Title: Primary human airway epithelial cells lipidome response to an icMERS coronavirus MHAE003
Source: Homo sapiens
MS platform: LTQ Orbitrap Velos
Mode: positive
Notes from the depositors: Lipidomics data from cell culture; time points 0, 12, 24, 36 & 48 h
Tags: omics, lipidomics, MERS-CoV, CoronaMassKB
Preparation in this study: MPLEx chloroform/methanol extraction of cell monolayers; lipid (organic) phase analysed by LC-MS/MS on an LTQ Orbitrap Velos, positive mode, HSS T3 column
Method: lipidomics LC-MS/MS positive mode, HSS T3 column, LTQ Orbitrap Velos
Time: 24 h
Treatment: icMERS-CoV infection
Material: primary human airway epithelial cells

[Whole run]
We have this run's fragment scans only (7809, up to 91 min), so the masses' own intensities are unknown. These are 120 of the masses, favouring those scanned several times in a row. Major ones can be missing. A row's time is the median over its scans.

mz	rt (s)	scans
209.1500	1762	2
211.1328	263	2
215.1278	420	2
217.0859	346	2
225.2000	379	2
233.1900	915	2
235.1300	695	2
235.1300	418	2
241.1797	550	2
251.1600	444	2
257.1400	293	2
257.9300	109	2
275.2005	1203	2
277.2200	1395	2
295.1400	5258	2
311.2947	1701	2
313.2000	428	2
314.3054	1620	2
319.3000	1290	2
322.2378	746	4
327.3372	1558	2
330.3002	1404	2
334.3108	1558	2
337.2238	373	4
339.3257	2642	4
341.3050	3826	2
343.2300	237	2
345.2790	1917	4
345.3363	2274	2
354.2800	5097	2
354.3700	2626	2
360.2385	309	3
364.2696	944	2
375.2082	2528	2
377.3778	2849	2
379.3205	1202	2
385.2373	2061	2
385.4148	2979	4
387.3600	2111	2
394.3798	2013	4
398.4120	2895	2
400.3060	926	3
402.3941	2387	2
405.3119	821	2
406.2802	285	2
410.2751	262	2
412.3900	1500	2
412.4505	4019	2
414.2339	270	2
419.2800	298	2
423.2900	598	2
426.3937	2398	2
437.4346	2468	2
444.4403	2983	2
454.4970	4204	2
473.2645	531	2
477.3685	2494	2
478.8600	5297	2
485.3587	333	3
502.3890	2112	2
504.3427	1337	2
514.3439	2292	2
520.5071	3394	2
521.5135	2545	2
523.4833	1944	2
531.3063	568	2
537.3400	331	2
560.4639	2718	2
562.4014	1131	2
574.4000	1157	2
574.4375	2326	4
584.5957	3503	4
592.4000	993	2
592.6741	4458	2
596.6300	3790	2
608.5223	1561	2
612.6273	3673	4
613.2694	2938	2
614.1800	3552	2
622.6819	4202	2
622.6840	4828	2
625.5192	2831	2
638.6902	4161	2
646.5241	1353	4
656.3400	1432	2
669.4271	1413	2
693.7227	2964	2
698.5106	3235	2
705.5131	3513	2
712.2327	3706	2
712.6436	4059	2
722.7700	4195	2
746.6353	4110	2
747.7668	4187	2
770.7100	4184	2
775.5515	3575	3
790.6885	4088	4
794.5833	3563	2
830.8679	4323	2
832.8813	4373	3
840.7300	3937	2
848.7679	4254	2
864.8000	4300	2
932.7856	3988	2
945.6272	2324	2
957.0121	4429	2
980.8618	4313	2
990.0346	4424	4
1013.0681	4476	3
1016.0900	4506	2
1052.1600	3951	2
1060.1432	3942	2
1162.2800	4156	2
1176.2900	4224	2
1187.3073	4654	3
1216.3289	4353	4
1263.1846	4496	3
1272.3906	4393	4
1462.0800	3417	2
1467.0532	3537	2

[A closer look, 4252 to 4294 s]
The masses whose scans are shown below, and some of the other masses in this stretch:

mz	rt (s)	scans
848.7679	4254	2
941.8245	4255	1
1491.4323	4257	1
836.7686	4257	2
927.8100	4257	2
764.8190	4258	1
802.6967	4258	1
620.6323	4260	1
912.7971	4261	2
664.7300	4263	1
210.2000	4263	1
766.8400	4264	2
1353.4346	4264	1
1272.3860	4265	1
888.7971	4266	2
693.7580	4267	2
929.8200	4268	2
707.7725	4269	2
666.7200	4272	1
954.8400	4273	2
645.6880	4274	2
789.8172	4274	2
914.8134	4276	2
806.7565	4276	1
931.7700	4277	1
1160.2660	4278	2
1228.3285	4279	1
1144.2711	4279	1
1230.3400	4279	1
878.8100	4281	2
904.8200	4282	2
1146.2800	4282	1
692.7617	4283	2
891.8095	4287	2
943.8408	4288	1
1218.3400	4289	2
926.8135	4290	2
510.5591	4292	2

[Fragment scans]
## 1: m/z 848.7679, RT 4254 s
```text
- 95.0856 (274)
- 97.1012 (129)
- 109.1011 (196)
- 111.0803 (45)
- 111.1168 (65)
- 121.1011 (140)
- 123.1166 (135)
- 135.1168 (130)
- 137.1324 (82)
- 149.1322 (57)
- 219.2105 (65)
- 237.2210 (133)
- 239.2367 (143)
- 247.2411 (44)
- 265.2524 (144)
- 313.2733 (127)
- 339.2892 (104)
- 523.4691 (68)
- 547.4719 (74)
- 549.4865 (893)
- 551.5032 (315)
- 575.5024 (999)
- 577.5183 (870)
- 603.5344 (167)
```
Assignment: Level 3: TG 50:2 | C53H98O6 | [M+NH4]+. Only the total of carbons and double bonds is known.
Annotated peaks:
- 95.0856 C7H11+
- 97.1012 C7H13+
- 109.1011 C8H13+
- 111.0803 C7H11O+
- 111.1168 C8H15+
- 121.1011 C9H13+
- 123.1166 C9H15+
- 135.1168 C10H15+
- 137.1324 C10H17+
- 149.1322 C11H17+
- 219.2105 C16H27+
- 237.2210 C16H29O+
- 239.2367 C16H31O+
- 247.2411 C18H31+
- 265.2524 C18H33O+
- 313.2733 C19H37O3+
- 339.2892 C21H39O3+
- 523.4691 C33H63O4+
- 547.4719 C35H63O4+
- 549.4865 C35H65O4+
- 551.5032 C35H67O4+
- 575.5024 C37H67O4+
- 577.5183 C37H69O4+
- 603.5344 C39H71O4+

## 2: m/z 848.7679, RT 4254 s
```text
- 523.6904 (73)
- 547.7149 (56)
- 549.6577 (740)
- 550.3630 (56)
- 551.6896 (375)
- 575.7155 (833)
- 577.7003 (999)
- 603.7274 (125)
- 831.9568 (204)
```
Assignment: Tentative composition C53H102NO6+.

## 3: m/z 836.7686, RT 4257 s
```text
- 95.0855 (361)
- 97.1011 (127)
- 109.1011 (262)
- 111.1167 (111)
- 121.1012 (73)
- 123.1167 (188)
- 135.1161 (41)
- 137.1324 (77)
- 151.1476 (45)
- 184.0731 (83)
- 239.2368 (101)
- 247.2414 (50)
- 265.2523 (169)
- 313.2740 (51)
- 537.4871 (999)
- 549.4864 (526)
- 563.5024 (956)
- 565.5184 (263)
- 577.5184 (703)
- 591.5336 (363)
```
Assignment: Lipid: TG 49:1 (C52H98O6, [M+NH4]+).
Annotated peaks:
- 95.0855 C7H11+
- 97.1011 C7H13+
- 109.1011 C8H13+
- 111.1167 C8H15+
- 121.1012 C9H13+
- 123.1167 C9H15+
- 135.1161 C10H15+
- 137.1324 C10H17+
- 151.1476 C11H19+
- 239.2368 C16H31O+
- 247.2414 C18H31+
- 265.2523 C18H33O+
- 313.2740 C19H37O3+
- 537.4871 C34H65O4+
- 549.4864 C35H65O4+
- 563.5024 C36H67O4+
- 565.5184 C36H69O4+
- 577.5184 C37H69O4+
- 591.5336 C38H71O4+

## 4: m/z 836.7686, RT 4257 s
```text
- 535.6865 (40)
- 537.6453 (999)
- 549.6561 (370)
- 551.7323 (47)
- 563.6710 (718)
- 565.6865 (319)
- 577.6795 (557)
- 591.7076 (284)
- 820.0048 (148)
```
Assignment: Ion formula C52H102NO6+; adduct and structure open. A better scan would help confirm this.

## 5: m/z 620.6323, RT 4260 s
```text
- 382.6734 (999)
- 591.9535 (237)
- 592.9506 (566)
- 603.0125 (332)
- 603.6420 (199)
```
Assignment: Tentative composition C41H82NO2+. A better scan would help confirm this.

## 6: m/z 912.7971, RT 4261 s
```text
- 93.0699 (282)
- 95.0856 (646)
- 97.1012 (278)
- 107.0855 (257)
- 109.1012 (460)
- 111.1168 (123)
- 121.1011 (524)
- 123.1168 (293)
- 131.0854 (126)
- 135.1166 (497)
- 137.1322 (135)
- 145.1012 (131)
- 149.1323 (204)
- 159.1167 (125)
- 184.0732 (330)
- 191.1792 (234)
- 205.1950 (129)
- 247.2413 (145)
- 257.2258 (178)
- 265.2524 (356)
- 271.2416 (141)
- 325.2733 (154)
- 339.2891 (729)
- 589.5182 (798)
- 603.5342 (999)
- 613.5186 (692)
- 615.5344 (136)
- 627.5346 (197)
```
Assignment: [M+NH4]+ of TG 55:5, C58H102O6 (rule-based lipid annotation). Sum composition; the individual chains are not resolved.
Annotated peaks:
- 93.0699 C7H9+
- 95.0856 C7H11+
- 97.1012 C7H13+
- 107.0855 C8H11+
- 109.1012 C8H13+
- 111.1168 C8H15+
- 121.1011 C9H13+
- 123.1168 C9H15+
- 131.0854 C10H11+
- 135.1166 C10H15+
- 137.1322 C10H17+
- 145.1012 C11H13+
- 149.1323 C11H17+
- 159.1167 C12H15+
- 191.1792 C14H23+
- 205.1950 C15H25+
- 247.2413 C18H31+
- 257.2258 C19H29+
- 265.2524 C18H33O+
- 271.2416 C20H31+
- 325.2733 C20H37O3+
- 339.2891 C21H39O3+
- 589.5182 C38H69O4+
- 603.5342 C39H71O4+
- 613.5186 C40H69O4+
- 615.5344 C40H71O4+
- 627.5346 C41H71O4+

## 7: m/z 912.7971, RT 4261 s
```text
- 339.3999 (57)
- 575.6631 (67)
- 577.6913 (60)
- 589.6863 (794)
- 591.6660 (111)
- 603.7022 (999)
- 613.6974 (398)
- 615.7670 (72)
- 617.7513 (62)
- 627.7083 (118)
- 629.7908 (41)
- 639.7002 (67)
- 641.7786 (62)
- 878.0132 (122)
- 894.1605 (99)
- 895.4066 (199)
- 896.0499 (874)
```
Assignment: Tentative composition C58H106NO6+.

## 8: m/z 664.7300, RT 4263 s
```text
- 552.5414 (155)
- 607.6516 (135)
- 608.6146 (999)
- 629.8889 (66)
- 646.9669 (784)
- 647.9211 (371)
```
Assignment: Reads as inorganic or metal-containing ion. Confidence 0.80.

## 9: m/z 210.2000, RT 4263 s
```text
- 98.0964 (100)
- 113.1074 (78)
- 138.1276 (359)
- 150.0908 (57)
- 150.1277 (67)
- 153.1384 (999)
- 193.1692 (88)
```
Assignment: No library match. Formula: undetermined.

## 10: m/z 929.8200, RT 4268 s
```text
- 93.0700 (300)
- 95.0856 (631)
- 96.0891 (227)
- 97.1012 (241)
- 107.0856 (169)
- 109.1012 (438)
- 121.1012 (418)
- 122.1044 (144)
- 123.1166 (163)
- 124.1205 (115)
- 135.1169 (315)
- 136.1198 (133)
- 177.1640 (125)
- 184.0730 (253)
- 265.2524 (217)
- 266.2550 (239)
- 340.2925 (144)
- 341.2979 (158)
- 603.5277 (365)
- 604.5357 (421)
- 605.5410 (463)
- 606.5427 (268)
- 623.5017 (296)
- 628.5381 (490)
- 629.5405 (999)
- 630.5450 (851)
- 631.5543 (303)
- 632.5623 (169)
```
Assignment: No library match. Formula: undetermined. Low-mass fragments fit 135.1169 C10H15+, 123.1166 C9H15+, 121.1012 C9H13+, 109.1012 C8H13+, 107.0856 C8H11+, 97.1012 C7H13+, 95.0856 C7H11+, 93.0700 C7H9+.

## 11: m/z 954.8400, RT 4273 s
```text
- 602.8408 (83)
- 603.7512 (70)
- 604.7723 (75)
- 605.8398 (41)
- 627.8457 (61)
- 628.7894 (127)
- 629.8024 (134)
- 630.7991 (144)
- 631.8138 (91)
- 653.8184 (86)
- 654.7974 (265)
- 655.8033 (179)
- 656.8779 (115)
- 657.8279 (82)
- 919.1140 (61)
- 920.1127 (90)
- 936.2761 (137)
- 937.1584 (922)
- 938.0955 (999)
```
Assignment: Tentative composition C61H110NO6+. The selected precursor is its M+2 isotope peak.

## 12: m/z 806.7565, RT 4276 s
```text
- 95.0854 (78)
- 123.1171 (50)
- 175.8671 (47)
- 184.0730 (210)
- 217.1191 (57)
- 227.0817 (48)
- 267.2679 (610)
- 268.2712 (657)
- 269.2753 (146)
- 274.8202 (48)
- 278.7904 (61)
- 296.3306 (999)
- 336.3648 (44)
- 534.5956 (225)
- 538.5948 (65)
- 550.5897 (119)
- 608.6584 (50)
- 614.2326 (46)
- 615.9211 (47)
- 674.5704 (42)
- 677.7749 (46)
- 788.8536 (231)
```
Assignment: Tentative composition C51H100NO5+. A better scan would help confirm this. Confidence 0.75.
Annotated peaks:
- 95.0854 C7H11+
- 123.1171 C9H15+
- 267.2679 C18H35O+
- 296.3306 C20H42N+
- 534.5956 C37H76N+
- 538.5948 C36H76NO+
- 550.5897 C37H76NO+

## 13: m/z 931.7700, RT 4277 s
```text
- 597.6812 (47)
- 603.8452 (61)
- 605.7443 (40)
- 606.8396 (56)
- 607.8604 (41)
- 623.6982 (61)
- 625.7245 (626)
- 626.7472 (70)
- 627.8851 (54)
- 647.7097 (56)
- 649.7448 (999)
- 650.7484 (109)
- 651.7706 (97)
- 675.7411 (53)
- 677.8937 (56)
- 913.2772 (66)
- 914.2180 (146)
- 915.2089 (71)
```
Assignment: Ion formula C59H104NaO6+; adduct and structure open. A better scan would help confirm this.

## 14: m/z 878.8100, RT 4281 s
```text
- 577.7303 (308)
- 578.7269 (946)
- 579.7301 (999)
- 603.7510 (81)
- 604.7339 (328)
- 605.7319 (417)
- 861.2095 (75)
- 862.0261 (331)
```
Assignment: Tentative composition C55H106NO6+. The selected precursor is its M+2 isotope peak.

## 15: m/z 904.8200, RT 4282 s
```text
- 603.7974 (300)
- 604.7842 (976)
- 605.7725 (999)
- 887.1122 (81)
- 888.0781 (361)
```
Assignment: Tentative composition C57H108NO6+. The selected precursor is its M+2 isotope peak.

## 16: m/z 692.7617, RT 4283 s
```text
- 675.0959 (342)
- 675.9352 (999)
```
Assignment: Reads as inorganic or metal-containing ion. A better scan would help confirm this. Confidence 0.78.

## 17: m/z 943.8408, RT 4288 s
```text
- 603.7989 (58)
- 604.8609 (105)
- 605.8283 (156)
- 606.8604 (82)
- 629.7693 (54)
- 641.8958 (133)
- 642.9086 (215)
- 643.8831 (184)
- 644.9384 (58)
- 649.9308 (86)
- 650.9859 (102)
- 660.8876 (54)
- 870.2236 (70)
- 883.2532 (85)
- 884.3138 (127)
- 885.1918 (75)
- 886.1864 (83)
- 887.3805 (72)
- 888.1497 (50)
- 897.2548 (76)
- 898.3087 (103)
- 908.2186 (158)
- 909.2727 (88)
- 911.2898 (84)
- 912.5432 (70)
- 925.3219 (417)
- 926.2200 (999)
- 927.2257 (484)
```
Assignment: Tentative composition C59H111N2O6+. This ion alone may not settle the call. Some main peaks are unassigned, so the spectrum may be mixed.

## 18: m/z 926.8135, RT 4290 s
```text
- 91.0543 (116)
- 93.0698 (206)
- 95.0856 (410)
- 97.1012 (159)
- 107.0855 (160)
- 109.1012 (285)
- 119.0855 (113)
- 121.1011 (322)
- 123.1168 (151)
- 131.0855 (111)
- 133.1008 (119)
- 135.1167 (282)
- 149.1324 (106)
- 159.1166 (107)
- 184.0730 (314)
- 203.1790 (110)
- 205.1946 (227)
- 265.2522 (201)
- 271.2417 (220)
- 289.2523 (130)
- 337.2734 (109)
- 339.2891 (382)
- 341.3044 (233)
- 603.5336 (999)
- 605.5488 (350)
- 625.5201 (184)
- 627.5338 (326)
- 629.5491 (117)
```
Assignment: [M+NH4]+ of TG 56:5, C59H104O6 (rule-based lipid annotation).
Annotated peaks:
- 91.0543 C7H7+
- 93.0698 C7H9+
- 95.0856 C7H11+
- 97.1012 C7H13+
- 107.0855 C8H11+
- 109.1012 C8H13+
- 119.0855 C9H11+
- 121.1011 C9H13+
- 123.1168 C9H15+
- 131.0855 C10H11+
- 133.1008 C10H13+
- 135.1167 C10H15+
- 149.1324 C11H17+
- 159.1166 C12H15+
- 203.1790 C15H23+
- 205.1946 C15H25+
- 265.2522 C18H33O+
- 271.2417 C20H31+
- 289.2523 C20H33O+
- 337.2734 C21H37O3+
- 339.2891 C21H39O3+
- 341.3044 C21H41O3+
- 603.5336 C39H71O4+
- 605.5488 C39H73O4+
- 625.5201 C41H69O4+
- 627.5338 C41H71O4+
- 629.5491 C41H73O4+

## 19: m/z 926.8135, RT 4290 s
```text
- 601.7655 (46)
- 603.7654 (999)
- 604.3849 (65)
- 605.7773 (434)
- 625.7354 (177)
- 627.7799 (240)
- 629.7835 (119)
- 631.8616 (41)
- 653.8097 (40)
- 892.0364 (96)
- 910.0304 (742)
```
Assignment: Tentative composition C59H108NO6+. A better scan would help confirm this.

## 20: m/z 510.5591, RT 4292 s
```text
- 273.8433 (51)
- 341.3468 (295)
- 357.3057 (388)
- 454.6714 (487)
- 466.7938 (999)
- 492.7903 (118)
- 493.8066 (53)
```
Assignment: Ion formula C34H72NO+; adduct and structure open. A better scan would help confirm this.

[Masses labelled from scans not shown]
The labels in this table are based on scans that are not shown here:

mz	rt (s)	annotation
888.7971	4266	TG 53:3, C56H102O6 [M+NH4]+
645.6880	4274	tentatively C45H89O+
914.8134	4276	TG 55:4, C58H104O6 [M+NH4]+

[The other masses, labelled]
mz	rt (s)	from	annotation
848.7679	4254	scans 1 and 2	TG 50:2, C53H98O6 [M+NH4]+
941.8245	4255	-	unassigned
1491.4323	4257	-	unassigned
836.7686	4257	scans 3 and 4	TG 49:1, C52H98O6 [M+NH4]+
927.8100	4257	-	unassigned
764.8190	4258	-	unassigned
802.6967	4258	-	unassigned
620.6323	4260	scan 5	tentatively C41H82NO2+
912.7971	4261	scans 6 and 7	TG 55:5, C58H102O6 [M+NH4]+
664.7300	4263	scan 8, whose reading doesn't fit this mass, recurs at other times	unassigned (perhaps background, or a peak's tail)
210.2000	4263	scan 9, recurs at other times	unassigned (perhaps background, or a peak's tail)
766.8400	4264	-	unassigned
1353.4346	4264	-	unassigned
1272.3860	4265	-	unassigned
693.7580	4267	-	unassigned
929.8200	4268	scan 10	unassigned
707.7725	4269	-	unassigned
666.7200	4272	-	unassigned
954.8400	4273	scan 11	perhaps an isotope peak of C61H110NO6+
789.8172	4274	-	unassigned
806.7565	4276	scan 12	tentatively C51H100NO5+
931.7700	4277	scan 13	probably C59H104NaO6+
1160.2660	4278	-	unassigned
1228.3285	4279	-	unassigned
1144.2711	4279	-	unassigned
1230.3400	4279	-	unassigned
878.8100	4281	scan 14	perhaps an isotope peak of C55H106NO6+
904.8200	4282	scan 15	perhaps an isotope peak of C57H108NO6+
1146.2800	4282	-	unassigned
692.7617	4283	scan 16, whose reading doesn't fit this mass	unassigned
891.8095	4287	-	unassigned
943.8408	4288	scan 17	tentatively C59H111N2O6+ (the spectrum may be mixed)
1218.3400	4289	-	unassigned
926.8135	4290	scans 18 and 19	TG 56:5, C59H104O6 [M+NH4]+
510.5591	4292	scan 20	probably C34H72NO+